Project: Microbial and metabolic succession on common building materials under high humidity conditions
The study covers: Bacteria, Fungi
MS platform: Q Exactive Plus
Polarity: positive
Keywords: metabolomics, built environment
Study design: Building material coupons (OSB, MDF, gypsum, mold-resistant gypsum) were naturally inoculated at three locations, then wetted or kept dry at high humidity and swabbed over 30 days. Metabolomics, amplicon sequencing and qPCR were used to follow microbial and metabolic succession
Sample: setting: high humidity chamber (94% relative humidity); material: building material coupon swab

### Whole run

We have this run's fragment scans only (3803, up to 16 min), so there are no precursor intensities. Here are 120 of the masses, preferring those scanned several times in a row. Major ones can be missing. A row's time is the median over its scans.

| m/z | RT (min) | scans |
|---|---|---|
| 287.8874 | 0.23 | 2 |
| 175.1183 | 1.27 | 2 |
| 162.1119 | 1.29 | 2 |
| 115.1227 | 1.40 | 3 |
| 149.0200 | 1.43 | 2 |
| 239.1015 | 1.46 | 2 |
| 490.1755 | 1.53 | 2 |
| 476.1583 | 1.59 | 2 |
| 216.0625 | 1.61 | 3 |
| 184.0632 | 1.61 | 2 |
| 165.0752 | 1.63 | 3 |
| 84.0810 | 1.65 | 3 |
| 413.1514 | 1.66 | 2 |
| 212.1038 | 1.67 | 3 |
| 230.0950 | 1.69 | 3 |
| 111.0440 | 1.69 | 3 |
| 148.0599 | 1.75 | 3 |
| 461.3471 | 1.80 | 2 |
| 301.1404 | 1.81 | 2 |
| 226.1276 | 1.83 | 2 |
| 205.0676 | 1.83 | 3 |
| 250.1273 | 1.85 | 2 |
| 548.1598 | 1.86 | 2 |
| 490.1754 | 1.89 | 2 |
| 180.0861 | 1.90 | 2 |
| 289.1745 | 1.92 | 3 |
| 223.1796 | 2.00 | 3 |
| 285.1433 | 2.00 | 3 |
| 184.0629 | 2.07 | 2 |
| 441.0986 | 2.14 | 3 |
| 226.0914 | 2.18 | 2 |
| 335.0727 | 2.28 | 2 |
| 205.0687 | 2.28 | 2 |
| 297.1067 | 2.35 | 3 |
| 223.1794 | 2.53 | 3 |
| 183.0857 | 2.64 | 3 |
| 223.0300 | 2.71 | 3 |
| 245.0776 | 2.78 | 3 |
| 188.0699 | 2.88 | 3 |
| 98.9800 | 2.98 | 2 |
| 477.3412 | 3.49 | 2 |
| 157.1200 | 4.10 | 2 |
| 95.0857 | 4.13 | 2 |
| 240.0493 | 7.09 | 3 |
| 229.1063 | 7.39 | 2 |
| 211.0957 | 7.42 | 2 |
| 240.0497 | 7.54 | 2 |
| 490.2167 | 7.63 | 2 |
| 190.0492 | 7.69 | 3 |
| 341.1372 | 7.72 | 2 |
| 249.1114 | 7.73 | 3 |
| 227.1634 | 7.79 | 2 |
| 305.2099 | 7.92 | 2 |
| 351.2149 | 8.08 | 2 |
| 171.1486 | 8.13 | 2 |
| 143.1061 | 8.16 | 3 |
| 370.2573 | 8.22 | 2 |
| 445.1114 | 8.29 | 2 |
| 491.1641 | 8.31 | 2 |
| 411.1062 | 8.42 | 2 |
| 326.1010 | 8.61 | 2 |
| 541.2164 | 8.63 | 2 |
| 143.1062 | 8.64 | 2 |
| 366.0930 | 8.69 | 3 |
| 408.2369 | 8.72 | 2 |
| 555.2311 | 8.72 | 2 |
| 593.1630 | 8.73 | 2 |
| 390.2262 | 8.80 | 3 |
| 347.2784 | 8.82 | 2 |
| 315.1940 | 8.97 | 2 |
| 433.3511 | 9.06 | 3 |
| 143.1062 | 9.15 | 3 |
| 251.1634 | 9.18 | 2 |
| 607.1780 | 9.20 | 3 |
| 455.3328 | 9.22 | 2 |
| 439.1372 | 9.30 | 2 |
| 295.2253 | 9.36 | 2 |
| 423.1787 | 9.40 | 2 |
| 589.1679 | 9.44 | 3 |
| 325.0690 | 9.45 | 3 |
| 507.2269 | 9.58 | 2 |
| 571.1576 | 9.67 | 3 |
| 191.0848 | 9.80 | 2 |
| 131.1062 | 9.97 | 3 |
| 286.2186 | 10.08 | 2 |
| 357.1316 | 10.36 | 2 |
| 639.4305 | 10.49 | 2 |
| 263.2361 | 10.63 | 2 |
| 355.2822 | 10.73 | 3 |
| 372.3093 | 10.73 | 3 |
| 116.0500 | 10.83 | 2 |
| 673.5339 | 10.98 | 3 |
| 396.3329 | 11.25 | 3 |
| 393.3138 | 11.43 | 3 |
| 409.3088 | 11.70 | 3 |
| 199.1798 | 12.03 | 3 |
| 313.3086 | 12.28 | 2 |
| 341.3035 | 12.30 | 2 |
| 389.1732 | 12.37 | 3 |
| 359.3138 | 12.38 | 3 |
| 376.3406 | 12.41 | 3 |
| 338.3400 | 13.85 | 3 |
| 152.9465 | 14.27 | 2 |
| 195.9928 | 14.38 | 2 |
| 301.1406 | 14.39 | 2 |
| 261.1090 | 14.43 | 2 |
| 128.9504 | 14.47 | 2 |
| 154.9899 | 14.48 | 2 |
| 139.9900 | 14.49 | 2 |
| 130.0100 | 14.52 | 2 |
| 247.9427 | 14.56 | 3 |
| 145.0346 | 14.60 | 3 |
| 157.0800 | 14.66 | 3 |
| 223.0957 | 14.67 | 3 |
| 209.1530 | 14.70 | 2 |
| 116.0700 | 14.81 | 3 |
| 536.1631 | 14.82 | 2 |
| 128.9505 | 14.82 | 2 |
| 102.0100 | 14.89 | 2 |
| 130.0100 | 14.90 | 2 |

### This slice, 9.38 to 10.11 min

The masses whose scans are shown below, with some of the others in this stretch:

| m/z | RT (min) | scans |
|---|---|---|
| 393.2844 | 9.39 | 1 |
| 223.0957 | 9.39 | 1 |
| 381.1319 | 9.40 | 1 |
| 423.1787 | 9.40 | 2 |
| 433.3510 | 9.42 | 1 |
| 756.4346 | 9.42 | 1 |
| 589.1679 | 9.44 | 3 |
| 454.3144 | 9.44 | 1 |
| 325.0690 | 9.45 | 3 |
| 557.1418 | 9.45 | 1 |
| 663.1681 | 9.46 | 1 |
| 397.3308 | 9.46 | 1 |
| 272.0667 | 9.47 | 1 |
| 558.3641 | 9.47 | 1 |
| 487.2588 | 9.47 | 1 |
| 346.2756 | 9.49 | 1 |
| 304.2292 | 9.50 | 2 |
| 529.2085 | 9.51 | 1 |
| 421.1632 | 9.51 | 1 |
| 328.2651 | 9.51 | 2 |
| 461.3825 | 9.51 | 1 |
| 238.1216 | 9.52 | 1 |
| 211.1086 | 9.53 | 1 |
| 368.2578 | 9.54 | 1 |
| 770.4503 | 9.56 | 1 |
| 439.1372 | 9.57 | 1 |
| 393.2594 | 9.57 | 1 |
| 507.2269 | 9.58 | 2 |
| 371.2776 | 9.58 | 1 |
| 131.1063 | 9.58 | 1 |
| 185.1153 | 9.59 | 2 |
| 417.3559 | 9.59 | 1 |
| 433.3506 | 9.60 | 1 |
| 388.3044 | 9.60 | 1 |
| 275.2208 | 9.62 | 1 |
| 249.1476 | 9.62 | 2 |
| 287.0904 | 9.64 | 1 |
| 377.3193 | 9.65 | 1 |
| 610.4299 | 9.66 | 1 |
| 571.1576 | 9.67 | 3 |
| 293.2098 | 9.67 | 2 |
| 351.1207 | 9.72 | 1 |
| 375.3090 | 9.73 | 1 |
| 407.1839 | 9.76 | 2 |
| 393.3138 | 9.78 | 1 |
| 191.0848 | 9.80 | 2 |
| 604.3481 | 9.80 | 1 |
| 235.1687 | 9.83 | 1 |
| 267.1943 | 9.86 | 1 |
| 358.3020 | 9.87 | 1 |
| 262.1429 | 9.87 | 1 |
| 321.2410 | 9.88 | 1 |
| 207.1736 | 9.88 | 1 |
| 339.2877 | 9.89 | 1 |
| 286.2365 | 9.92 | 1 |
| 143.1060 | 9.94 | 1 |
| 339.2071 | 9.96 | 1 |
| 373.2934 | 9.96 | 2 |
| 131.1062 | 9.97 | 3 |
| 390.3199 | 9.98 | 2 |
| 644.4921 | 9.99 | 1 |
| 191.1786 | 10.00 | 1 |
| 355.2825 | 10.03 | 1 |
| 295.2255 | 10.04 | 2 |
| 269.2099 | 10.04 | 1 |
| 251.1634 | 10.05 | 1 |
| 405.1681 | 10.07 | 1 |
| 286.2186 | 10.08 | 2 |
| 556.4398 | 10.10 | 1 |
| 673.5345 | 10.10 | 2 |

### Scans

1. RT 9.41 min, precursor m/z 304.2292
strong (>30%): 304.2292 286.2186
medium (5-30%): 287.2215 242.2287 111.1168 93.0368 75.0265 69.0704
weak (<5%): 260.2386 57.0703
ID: Mass differences fit H2O to 286.2186. Formula candidates: C16H34NO2S+ 0.59. The first would be C16H33NO2S as [M+H]+. If C16H34NO2S+: fragment formulas: 286.2186 C16H32NOS+, 111.1168 C8H15+, 93.0368 C3H9OS+, 75.0265 C3H7S+, 69.0704 C5H9+.

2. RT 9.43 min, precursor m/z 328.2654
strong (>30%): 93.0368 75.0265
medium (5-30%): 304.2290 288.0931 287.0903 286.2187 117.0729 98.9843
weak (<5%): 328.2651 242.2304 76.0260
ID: Mass differences fit C3H6 to 286.2187. Formula candidates: C19H38NOS+ 0.22.

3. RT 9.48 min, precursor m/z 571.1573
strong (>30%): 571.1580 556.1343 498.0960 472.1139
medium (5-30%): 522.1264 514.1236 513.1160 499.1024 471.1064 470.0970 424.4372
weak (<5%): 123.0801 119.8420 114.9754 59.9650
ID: Likely formula C32H26O10 ([M+H]+, ion C32H27O10+). This scan alone may not settle the call. Estimated probability 0.82.
Peak formulas, by exact mass: 571.1580 precursor | 556.1343 C31H24O10+• | 514.1236 C29H22O9+• | 513.1160 C29H21O9+ loss of C3H6O | 498.0960 C28H18O9+• | 472.1139 C27H20O8+• | 471.1064 C27H19O8+ loss of C5H8O2 | 470.0970 C27H18O8+• | 123.0801 C8H11O+
Candidates for C32H26O10 [M+H]+, with the chance of each: Aurasperone A, COc1cc(OC)c2c(O)c3c(=O)cc(C)oc3c(-c3c(OC)cc4cc5oc(C)cc(=O)c5c(O)c4c3OC)c2c1 0.08 | Fonsecinone a, COc1cc(OC)c2c(O)c3c(=O)cc(C)oc3c(-c3c(OC)cc4cc(O)c5c(=O)cc(C)oc5c4c3OC)c2c1 0.05 | Rubasperone C, COc1cc(OC)c2c(c1)c(-c1c(OC)cc(OC)c3c(O)c4c(=O)cc(C)oc4cc13)c(O)c1c(=O)cc(C)oc12 0.03 | asperpyrone C, COc1cc(OC)c2c(c1)c(-c1c(OC)cc3cc4oc(C)cc(=O)c4c(O)c3c1OC)c(O)c1c(=O)cc(C)oc12 0.03 | none of these 0.81

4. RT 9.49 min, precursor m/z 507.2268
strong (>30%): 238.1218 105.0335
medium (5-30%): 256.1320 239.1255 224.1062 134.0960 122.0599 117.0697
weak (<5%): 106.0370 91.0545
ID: Asperphenamate, C32H30N2O4, [M+H]+, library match (level 2). SMILES O=C(NC(COC(=O)C(Cc1ccccc1)NC(=O)c1ccccc1)Cc1ccccc1)c1ccccc1.
Peak formulas, by exact mass: 256.1320 C16H18NO2+ | 238.1218 C16H16NO+ (*CC(Cc1ccccc1)NC(=O)c1ccccc1) | 224.1062 C15H14NO+ (*C(Cc1ccccc1)NC(=O)c1ccccc1) | 134.0960 C9H12N+ | 122.0599 C7H8NO+ (*NC(=O)c1ccccc1) | 117.0697 C9H9+ | 105.0335 C7H5O+ benzoyl

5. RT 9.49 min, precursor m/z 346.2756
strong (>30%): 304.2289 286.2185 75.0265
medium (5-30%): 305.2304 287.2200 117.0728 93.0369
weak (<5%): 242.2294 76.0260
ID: Mass differences fit C3H6 to 304.2289. Formula candidates: C19H40NO2S+ 0.16.

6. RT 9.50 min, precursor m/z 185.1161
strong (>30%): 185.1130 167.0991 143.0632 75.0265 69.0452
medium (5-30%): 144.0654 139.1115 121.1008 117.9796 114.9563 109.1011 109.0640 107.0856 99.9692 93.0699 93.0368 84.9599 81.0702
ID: Mass differences fit CH2O2 + H2O to 121.1008. Small ions: 121.1008 C9H13+, 109.1011 C8H13+, 107.0856 C8H11+, 93.0699 C7H9+, 81.0702 C6H9+.

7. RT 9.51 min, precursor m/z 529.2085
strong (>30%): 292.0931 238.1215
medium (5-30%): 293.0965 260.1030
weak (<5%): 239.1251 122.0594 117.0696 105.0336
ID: Elutes with scan 4, and together they fit one molecule, C32H30N2O4, as [M+H]+ there and [M+Na]+ here. [M+Na]+ of C32H30N2O4: Asperphenamate, O=C(NC(COC(=O)C(Cc1ccccc1)NC(=O)c1ccccc1)Cc1ccccc1)c1ccccc1. Estimated probability 0.97.
Peak formulas, by exact mass: 292.0931 C16H15NNaO3+ | 260.1030 C16H15NNaO+ | 238.1215 C16H16NO+ (*CC(Cc1ccccc1)NC(=O)c1ccccc1)
Candidates for C32H30N2O4 [M+Na]+, with the chance of each: Asperphenamate, O=C(NC(COC(=O)C(Cc1ccccc1)NC(=O)c1ccccc1)Cc1ccccc1)c1ccccc1 0.97 | none of these 0.03

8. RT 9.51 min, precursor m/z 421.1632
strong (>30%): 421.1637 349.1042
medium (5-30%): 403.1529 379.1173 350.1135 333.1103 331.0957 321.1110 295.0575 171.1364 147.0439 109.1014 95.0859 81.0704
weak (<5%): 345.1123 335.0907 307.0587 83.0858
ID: Ion formula probably C25H25O6+. Estimated probability 0.88. Likely class: Isoflavonoids.
Peak formulas, by exact mass: 421.1637 precursor | 403.1529 C25H23O5+ loss of H2O | 379.1173 C22H19O6+ loss of C3H6 | 350.1135 C21H18O5+• | 345.1123 C22H17O4+ loss of C3H8O2 | 335.0907 C20H15O5+ loss of C5H10O | 333.1103 C21H17O4+ loss of C4H8O2 | 331.0957 C21H15O4+ loss of C4H10O2 | 321.1110 C20H17O4+ loss of C5H8O2 | 307.0587 C18H11O5+ loss of C7H14O | 147.0439 C9H7O2+ | 109.1014 C8H13+ | 95.0859 C7H11+ | 83.0858 C6H11+ | 81.0704 C6H9+
Candidates for C25H24O6 [M+H]+, with the chance of each: CC1(C)C=Cc2c(c3c(c4c(=O)c(-c5ccc(O)cc5)coc24)OC(C(C)(C)O)C3)O1 0.16 | yinyanghuo A, C=C(C)C(O)Cc1cc(-c2cc(=O)c3c(O)cc(O)cc3o2)cc2c1OC(C)(C)C=C2 0.07 | CC1(C)C=Cc2c(cc3occ(-c4ccc5c(c4)CC(C(C)(C)O)O5)c(=O)c3c2O)O1 0.05 | none of these 0.72

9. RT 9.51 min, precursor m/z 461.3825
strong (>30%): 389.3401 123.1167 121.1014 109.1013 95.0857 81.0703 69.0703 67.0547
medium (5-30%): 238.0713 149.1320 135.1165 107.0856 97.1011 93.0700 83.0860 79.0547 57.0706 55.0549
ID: Likely formula C26H52O6 ([M+H]+, ion C26H53O6+). Estimated probability 0.94.
Peak formulas, by exact mass: 389.3401 C26H45O2+ | 149.1320 C11H17+ | 135.1165 C10H15+ | 123.1167 C9H15+ | 121.1014 C9H13+ | 109.1013 C8H13+ | 107.0856 C8H11+ | 97.1011 C7H13+ | 95.0857 C7H11+ | 93.0700 C7H9+ | 83.0860 C6H11+ | 81.0703 C6H9+ | 79.0547 C6H7+ | 69.0703 C5H9+ | 67.0547 C5H7+ | 57.0706 C4H9+ | 55.0549 C4H7+
Candidates for C26H52O6 [M+H]+, with the chance of each: CCCCCCCCCC(O)C(O)CCC(O)C(O)CCCCCCCCCCC(=O)O (in silico) 0.09 | 2,16,17,21-tetrahydroxyhexacosanoic acid, CCCCCC(O)CCCC(O)C(O)CCCCCCCCCCCCCC(O)C(=O)O 0.05 | none of these 0.86

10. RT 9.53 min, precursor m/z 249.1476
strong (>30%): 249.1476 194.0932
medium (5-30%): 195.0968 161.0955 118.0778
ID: Ion formula C15H21O3+; adduct and structure open. Estimated probability 0.99.
Peak formulas, by exact mass: 249.1476 precursor | 194.0932 C11H14O3+• | 161.0955 C11H13O+ loss of C4H8O2

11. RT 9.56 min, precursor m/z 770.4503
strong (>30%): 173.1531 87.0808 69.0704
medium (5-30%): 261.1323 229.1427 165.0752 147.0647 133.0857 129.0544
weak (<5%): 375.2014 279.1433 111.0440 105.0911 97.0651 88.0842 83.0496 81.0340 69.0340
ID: Neutral formula C36H64O16 ([M+NH4]+); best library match Hormonemate, SMILES CCC(C)C(O)C(=O)OC(C(=O)OC(C(=O)OC(C(=O)OC(C(=O)OCC(O)C(O)C(O)C(O)CO)C(C)CC)C(C)CC)C(C)CC)C(C)CC.
Peak formulas, by exact mass: 375.2014 C18H31O8+ | 279.1433 C12H23O7+ (*C(C(=O)OCC(O)C(O)C(O)C(O)CO)C(C)CC) | 261.1323 C12H21O6+ | 229.1427 C12H21O4+ (*C(=O)C(OC(=O)C(O)C(C)CC)C(C)CC) | 173.1531 C10H21O2+ | 165.0752 C6H13O5+ (*CC(O)C(O)C(O)C(O)CO) | 147.0647 C6H11O4+ | 133.0857 C6H13O3+ (*OC(=O)C(O)C(C)CC) | 129.0544 C6H9O3+ | 111.0440 C6H7O2+ | 105.0911 C5H13O2+ | 97.0651 C6H9O+ | 87.0808 C5H11O+ (*C(O)C(C)CC) | 83.0496 C5H7O+ | 81.0340 C5H5O+ | 69.0704 C5H9+ | 69.0340 C4H5O+

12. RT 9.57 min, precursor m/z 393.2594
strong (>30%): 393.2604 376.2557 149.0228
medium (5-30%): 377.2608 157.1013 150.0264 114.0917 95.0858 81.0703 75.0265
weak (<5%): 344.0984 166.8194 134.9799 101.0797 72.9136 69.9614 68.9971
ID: Ion formula C21H38NaO5+; adduct and structure open. This ion alone may not settle the call.

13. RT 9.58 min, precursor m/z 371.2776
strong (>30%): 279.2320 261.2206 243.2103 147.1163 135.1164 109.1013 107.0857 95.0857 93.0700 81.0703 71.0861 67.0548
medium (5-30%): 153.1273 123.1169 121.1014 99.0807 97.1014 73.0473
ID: Ion formula C21H39O5+; adduct and structure open. Estimated probability 0.99.
Peak formulas, by exact mass: 279.2320 C18H31O2+ loss of C3H8O3 | 261.2206 C18H29O+ | 243.2103 C18H27+ | 153.1273 C10H17O+ | 147.1163 C11H15+ | 135.1164 C10H15+ | 123.1169 C9H15+ | 121.1014 C9H13+ | 109.1013 C8H13+ | 107.0857 C8H11+ | 99.0807 C6H11O+ | 97.1014 C7H13+ | 95.0857 C7H11+ | 93.0700 C7H9+ | 81.0703 C6H9+ | 71.0861 C5H11+ | 67.0548 C5H7+

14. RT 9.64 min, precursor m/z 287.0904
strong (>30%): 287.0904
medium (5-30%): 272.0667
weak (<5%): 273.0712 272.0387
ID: Likely formula C16H14O5 ([M+H]+, ion C16H15O5+). Estimated probability 0.99.
Peak formulas, by exact mass: 287.0904 precursor | 272.0667 C15H12O5+•
Candidates for C16H14O5 [M+H]+, with the chance of each: Heminigerone, COc1cc(OC)c2c(O)c3c(=O)cc(C)oc3cc2c1 0.10 | Flavasperone, COc1cc(OC)c2c(c1)cc(O)c1c(=O)cc(C)oc12 0.05 | none of these 0.85

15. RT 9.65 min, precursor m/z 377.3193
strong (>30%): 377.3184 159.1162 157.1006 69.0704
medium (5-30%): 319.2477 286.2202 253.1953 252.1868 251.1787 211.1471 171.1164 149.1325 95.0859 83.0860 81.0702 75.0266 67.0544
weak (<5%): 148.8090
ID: Ion formula C28H41+; adduct and structure open. Estimated probability 0.99.
Peak formulas, by exact mass: 377.3184 precursor | 253.1953 C19H25+ loss of C9H16 | 251.1787 C19H23+ loss of C9H18 | 211.1471 C16H19+ loss of C12H22 | 171.1164 C13H15+ | 159.1162 C12H15+ | 157.1006 C12H13+ | 149.1325 C11H17+ | 95.0859 C7H11+ | 83.0860 C6H11+ | 81.0702 C6H9+ | 69.0704 C5H9+ | 67.0544 C5H7+
Candidates for C28H44O2 [M+H-2H2O]+, with the chance of each: CC1=C(C=CC2=CCCC3(C)C2CCC3C(C)C=CC(C)C(C)C)CC(O)CC1O 0.06 | CC(C)C(C)C=CC(C)C1CCC2C3=C(CCC21C)C1(C)CCC(O)CC1(O)C=C3 (in silico) 0.05 | none of these 0.89

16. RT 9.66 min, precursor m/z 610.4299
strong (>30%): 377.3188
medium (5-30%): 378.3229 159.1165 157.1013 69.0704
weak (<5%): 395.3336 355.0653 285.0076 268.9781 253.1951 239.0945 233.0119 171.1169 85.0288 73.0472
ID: Likely formula C34H56O8 ([M+NH4]+, ion C34H60NO8+). Some main peaks are unassigned, so the spectrum may be mixed.

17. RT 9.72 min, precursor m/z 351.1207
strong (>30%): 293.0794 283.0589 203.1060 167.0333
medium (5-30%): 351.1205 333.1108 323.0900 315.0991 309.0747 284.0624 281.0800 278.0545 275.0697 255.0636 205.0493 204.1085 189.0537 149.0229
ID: Ion formula C21H19O5+; adduct and structure open. Estimated probability 0.99.
Peak formulas, by exact mass: 351.1205 precursor | 333.1108 C21H17O4+ loss of H2O | 323.0900 C19H15O5+ loss of C2H4 | 309.0747 C18H13O5+ loss of C3H6 | 293.0794 C18H13O4+ loss of C3H6O | 283.0589 C16H11O5+ loss of C5H8 | 281.0800 C17H13O4+ loss of C4H6O | 275.0697 C18H11O3+ loss of C3H8O2 | 255.0636 C15H11O4+ loss of C6H8O | 205.0493 C11H9O4+ loss of C10H10O | 203.1060 C13H15O2+ loss of C8H4O3 | 189.0537 C11H9O3+ loss of C10H10O2 | 167.0333 C8H7O4+ loss of C13H12O | 149.0229 C8H5O3+

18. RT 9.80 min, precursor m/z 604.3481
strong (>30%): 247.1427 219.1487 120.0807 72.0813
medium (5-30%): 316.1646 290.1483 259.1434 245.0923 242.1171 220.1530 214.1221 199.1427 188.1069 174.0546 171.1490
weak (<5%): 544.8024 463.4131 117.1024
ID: [M+H]+ of C34H45N5O5; a weak lead is Nidulanin A, C=CC(C)(C)Nc1ccccc1C(=O)CC1NC(=O)C(C(C)C)NC(=O)C(C(C)C)NC(=O)C(Cc2ccccc2)NC1=O or something close to it. Estimated probability 0.54.
Peak formulas, by exact mass: 316.1646 C17H22N3O3+ | 290.1483 C15H20N3O3+ | 259.1434 C15H19N2O2+ | 245.0923 C13H13N2O3+ | 242.1171 C15H16NO2+ | 219.1487 C13H19N2O+ | 214.1221 C14H16NO+ | 188.1069 C12H14NO+ | 174.0546 C10H8NO2+ | 171.1490 C9H19N2O+ | 120.0807 C8H10N+ | 117.1024 C5H13N2O+ | 72.0813 C4H10N+

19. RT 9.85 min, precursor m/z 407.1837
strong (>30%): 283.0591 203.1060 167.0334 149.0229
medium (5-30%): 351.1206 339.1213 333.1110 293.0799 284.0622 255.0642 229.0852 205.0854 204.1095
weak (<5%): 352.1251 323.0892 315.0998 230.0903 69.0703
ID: Likely formula C25H26O5 ([M+H]+, ion C25H27O5+). Estimated probability 0.92.
Peak formulas, by exact mass: 351.1206 C21H19O5+ loss of C4H8 | 339.1213 C20H19O5+ loss of C5H8 | 333.1110 C21H17O4+ loss of C4H10O | 323.0892 C19H15O5+ loss of C6H12 | 293.0799 C18H13O4+ loss of C7H14O | 283.0591 C16H11O5+ loss of C9H16 | 255.0642 C15H11O4+ loss of C10H16O | 229.0852 C14H13O3+ loss of C11H14O2 | 205.0854 C12H13O3+ | 203.1060 C13H15O2+ | 167.0334 C8H7O4+ | 149.0229 C8H5O3+

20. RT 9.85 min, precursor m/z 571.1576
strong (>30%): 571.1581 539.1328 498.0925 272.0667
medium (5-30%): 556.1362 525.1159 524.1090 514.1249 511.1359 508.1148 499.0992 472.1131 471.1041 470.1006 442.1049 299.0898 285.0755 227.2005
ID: Likely formula C32H26O10 ([M+H]+, ion C32H27O10+). Estimated probability 0.98. Likely class: Naphthopyrans.
Peak formulas, by exact mass: 571.1581 precursor | 556.1362 C31H24O10+• | 539.1328 C31H23O9+ loss of CH4O | 525.1159 C30H21O9+ loss of C2H6O | 524.1090 C30H20O9+• | 514.1249 C29H22O9+• | 511.1359 C30H23O8+ loss of C2H4O2 | 508.1148 C30H20O8+• | 499.0992 C28H19O9+ loss of C4H8O | 498.0925 C28H18O9+• | 472.1131 C27H20O8+• | 470.1006 C27H18O8+• | 442.1049 C26H18O7+• | 299.0898 C17H15O5+ | 285.0755 C16H13O5+ | 272.0667 C15H12O5+•
Candidates for C32H26O10 [M+H]+, with the chance of each: Aurasperone A, COc1cc(OC)c2c(O)c3c(=O)cc(C)oc3c(-c3c(OC)cc4cc5oc(C)cc(=O)c5c(O)c4c3OC)c2c1 0.10 | Rubasperone C, COc1cc(OC)c2c(c1)c(-c1c(OC)cc(OC)c3c(O)c4c(=O)cc(C)oc4cc13)c(O)c1c(=O)cc(C)oc12 0.04 | Nigerone, COc1cc(OC)c2c(O)c3c(=O)cc(C)oc3c(-c3c4cc(OC)cc(OC)c4c(O)c4c(=O)cc(C)oc34)c2c1 0.04 | COc1cc(OC)c2c(O)c3c(=O)cc(C)oc3cc2c1-c1c(OC)cc(OC)c2c(O)c3c(=O)cc(C)oc3cc12 0.03 | none of these 0.79

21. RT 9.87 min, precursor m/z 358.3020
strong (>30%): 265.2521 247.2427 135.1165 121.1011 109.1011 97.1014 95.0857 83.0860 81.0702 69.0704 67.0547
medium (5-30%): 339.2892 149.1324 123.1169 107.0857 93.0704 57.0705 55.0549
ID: Probably MG 18:1, C21H40O4, as [M+H]+. The selected precursor is its M+1 isotope peak. Estimated probability 0.78.

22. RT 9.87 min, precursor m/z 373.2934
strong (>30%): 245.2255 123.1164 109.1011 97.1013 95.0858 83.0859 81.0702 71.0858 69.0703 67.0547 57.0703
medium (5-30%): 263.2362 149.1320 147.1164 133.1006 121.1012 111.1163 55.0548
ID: Tentatively the lipid MG 18:1;O (C21H40O5, [M+H]+). Estimated probability 0.56.
Peak formulas, by exact mass: 263.2362 C18H31O+ | 245.2255 C18H29+ | 149.1320 C11H17+ | 147.1164 C11H15+ | 133.1006 C10H13+ | 123.1164 C9H15+ | 121.1012 C9H13+ | 111.1163 C8H15+ | 109.1011 C8H13+ | 97.1013 C7H13+ | 95.0858 C7H11+ | 83.0859 C6H11+ | 81.0702 C6H9+ | 71.0858 C5H11+ | 69.0703 C5H9+ | 67.0547 C5H7+ | 57.0703 C4H9+ | 55.0548 C4H7+

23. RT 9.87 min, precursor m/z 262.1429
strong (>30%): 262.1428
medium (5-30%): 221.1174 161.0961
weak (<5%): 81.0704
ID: Ion formula C15H20NO3+; adduct and structure open. Estimated probability 0.97.
Peak formulas, by exact mass: 262.1428 precursor | 221.1174 C13H17O3+ loss of C2H3N | 161.0961 C11H13O+ loss of C4H7NO2 | 81.0704 C6H9+ loss of C9H11NO3

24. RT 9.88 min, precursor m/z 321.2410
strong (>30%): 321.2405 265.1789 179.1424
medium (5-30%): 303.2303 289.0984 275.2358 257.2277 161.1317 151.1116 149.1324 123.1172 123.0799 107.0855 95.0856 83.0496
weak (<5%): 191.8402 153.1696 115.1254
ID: Ion formula C20H33O3+; adduct and structure open. Estimated probability 0.99.
Peak formulas, by exact mass: 321.2405 precursor | 303.2303 C20H31O2+ loss of H2O | 275.2358 C19H31O+ loss of CH2O2 | 265.1789 C16H25O3+ loss of C4H8 | 179.1424 C12H19O+ loss of C8H14O2 | 161.1317 C12H17+ loss of C8H16O3 | 151.1116 C10H15O+ loss of C10H18O2 | 149.1324 C11H17+ loss of C9H16O3 | 123.1172 C9H15+ loss of C11H18O3 | 123.0799 C8H11O+ loss of C12H22O2 | 107.0855 C8H11+ | 95.0856 C7H11+ | 83.0496 C5H7O+

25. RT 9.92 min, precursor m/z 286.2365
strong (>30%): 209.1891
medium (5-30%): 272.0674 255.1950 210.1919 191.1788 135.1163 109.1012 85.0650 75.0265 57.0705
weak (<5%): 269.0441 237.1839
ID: Likely formula C16H28O3 ([M+NH4]+, ion C16H32NO3+). Estimated probability 0.94.
Peak formulas, by exact mass: 255.1950 C15H27O3+ loss of CH5N | 209.1891 C14H25O+ loss of C2H7NO2 | 191.1788 C14H23+ | 135.1163 C10H15+ | 109.1012 C8H13+ loss of C8H19NO3 | 85.0650 C5H9O+ | 57.0705 C4H9+

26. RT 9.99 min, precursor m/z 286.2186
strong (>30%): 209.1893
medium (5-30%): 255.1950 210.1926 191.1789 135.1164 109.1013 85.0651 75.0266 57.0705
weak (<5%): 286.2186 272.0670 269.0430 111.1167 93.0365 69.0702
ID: Formula only (level 4): ion C16H32NOS+; adduct uncertain.
Peak formulas, by exact mass: 286.2186 precursor | 209.1893 C14H25O+ loss of C2H7NS | 191.1789 C14H23+ | 135.1164 C10H15+ | 109.1013 C8H13+ loss of C8H19NOS | 85.0651 C5H9O+ | 75.0266 C3H7S+ | 57.0705 C4H9+

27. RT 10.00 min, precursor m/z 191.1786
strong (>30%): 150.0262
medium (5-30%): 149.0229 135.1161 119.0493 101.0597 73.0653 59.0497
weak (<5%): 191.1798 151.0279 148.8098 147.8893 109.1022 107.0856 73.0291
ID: Ion formula probably C14H23+. This ion alone may not settle the call. Some main peaks are unassigned, so the spectrum may be mixed.

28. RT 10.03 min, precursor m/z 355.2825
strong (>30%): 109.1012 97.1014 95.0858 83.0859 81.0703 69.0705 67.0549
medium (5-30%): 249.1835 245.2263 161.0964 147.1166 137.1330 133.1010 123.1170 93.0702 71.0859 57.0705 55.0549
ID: Appears at about the same time as scan 22, and together they fit one molecule, C21H40O5, as [M+H]+ there and [M+H-H2O]+ here. So this ion is probably C21H39O4+.
Peak formulas, by exact mass: 245.2263 C18H29+ | 161.0964 C11H13O+ | 147.1166 C11H15+ | 137.1330 C10H17+ | 133.1010 C10H13+ | 123.1170 C9H15+ | 109.1012 C8H13+ | 97.1014 C7H13+ | 95.0858 C7H11+ | 93.0702 C7H9+ | 83.0859 C6H11+ | 81.0703 C6H9+ | 71.0859 C5H11+ | 69.0705 C5H9+ | 67.0549 C5H7+ | 57.0705 C4H9+ | 55.0549 C4H7+

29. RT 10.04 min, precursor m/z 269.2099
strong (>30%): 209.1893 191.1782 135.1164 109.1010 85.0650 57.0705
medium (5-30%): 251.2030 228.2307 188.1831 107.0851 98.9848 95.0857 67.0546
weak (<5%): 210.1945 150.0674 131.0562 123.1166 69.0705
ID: Ion formula C16H29O3+; adduct and structure open. Estimated probability 0.99.
Peak formulas, by exact mass: 209.1893 C14H25O+ loss of C2H4O2 | 191.1782 C14H23+ loss of C2H6O3 | 135.1164 C10H15+ loss of C6H14O3 | 123.1166 C9H15+ loss of C7H14O3 | 109.1010 C8H13+ loss of C8H16O3 | 107.0851 C8H11+ loss of C8H18O3 | 95.0857 C7H11+ loss of C9H18O3 | 85.0650 C5H9O+ loss of C11H20O2 | 69.0705 C5H9+ | 67.0546 C5H7+ | 57.0705 C4H9+

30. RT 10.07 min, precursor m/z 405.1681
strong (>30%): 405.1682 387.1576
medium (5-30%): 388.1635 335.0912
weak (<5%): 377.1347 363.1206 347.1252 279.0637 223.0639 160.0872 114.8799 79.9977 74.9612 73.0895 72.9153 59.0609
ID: Mass differences fit H2O to 387.1576. Small ions: 59.0609 C2H7N2+.

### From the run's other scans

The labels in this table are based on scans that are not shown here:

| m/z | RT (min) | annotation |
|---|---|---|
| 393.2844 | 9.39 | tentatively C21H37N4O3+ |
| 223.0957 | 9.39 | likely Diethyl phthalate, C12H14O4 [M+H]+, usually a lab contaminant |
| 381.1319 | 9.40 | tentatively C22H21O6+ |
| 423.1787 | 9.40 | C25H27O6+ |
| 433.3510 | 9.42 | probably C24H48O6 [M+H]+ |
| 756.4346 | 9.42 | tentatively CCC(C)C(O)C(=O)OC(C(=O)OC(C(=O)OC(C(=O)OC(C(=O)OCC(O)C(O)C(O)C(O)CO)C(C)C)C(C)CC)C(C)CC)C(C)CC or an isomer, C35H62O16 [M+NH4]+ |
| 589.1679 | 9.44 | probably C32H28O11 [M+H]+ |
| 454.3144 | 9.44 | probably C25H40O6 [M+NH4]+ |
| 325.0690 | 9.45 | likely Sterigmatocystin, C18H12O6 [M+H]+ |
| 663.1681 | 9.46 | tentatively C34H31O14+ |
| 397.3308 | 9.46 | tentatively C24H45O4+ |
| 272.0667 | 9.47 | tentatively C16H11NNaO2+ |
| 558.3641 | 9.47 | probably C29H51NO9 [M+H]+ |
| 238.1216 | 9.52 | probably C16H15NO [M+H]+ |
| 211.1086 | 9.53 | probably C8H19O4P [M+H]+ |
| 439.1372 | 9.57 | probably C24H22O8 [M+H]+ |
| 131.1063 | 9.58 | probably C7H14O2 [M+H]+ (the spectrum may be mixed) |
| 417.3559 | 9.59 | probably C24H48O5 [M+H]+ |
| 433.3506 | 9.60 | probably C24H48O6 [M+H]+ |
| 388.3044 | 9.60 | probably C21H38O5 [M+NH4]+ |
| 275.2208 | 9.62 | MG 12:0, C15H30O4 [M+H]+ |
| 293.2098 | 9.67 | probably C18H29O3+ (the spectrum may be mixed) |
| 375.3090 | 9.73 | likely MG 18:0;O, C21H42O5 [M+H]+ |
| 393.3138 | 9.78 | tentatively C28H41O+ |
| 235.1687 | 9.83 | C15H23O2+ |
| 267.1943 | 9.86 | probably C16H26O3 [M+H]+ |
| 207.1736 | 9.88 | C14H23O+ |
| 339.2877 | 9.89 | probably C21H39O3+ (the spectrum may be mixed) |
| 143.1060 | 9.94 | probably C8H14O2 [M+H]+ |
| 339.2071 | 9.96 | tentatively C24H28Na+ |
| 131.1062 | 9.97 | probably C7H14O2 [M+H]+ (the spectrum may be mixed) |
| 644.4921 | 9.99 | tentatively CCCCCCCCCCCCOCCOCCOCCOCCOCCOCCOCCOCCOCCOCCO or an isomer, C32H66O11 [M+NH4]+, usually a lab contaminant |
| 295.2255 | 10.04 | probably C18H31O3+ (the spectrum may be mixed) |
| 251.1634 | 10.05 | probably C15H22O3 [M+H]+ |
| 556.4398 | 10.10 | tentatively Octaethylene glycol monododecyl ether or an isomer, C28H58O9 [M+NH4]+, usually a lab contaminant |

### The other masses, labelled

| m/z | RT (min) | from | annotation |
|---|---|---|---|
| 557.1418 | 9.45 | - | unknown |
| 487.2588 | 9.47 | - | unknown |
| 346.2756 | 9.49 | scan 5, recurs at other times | unknown (perhaps background, or a peak's tail) |
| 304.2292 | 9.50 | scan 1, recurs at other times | unknown (perhaps background, or a peak's tail) |
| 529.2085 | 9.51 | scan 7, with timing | probably [M+Na]+ of the molecule that gives 507.2269 (putatively Asperphenamate) |
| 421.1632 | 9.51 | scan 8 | tentatively C25H25O6+ |
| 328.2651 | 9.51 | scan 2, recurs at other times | unknown (perhaps background, or a peak's tail) |
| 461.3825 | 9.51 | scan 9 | probably C26H52O6 [M+H]+ |
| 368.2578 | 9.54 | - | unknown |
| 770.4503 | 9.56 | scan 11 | putatively Hormonemate, C36H64O16 [M+NH4]+ |
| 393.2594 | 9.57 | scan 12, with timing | probably [M+Na]+ of the molecule that gives 388.3044 (C21H38O5) |
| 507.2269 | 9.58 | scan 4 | putatively Asperphenamate, C32H30N2O4 [M+H]+ |
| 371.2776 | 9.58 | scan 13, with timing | probably [M+H]+ of the molecule that gives 388.3044 (C21H38O5) |
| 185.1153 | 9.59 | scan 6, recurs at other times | unknown (perhaps background, or a peak's tail) |
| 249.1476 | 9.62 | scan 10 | C15H21O3+ |
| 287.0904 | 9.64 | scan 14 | probably C16H14O5 [M+H]+ |
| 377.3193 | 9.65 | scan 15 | C28H41+ |
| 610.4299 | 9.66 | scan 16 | probably C34H56O8 [M+NH4]+ (the spectrum may be mixed) |
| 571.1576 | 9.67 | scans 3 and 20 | probably C32H26O10 [M+H]+ |
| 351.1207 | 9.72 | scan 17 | C21H19O5+ |
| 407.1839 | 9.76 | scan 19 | probably C25H26O5 [M+H]+ |
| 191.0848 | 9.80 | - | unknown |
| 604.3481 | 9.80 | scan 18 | tentatively Nidulanin A or an isomer, C34H45N5O5 [M+H]+ |
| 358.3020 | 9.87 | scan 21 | perhaps an isotope peak of C21H41O4+ |
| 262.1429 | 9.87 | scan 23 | C15H20NO3+ |
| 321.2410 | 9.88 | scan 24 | C20H33O3+ |
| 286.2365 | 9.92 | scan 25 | probably C16H28O3 [M+NH4]+ |
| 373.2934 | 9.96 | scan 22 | tentatively MG 18:1;O, C21H40O5 [M+H]+ |
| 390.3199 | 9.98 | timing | probably [M+NH4]+ of the molecule that gives 373.2934 (tentatively MG 18:1;O) |
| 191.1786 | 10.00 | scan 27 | tentatively C14H23+ (the spectrum may be mixed) |
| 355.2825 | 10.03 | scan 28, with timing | probably [M+H-H2O]+ of the molecule that gives 373.2934 (tentatively MG 18:1;O) |
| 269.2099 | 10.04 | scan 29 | C16H29O3+ |
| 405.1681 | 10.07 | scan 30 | unknown |
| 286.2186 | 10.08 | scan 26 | C16H32NOS+ |
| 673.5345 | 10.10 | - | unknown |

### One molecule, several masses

- At 9.58 min, 2 masses probably come from one molecule, putatively Asperphenamate (C32H30N2O4): 507.2269 [M+H]+ and 529.2085 [M+Na]+.
- At 9.60 min, 3 masses probably come from one molecule, C21H38O5: 388.3044 [M+NH4]+, 371.2776 [M+H]+ and 393.2594 [M+Na]+.
- At 9.96 min, 3 masses probably come from one molecule, tentatively MG 18:1;O (C21H40O5): 373.2934 [M+H]+, 390.3199 [M+NH4]+ and 355.2825 [M+H-H2O]+.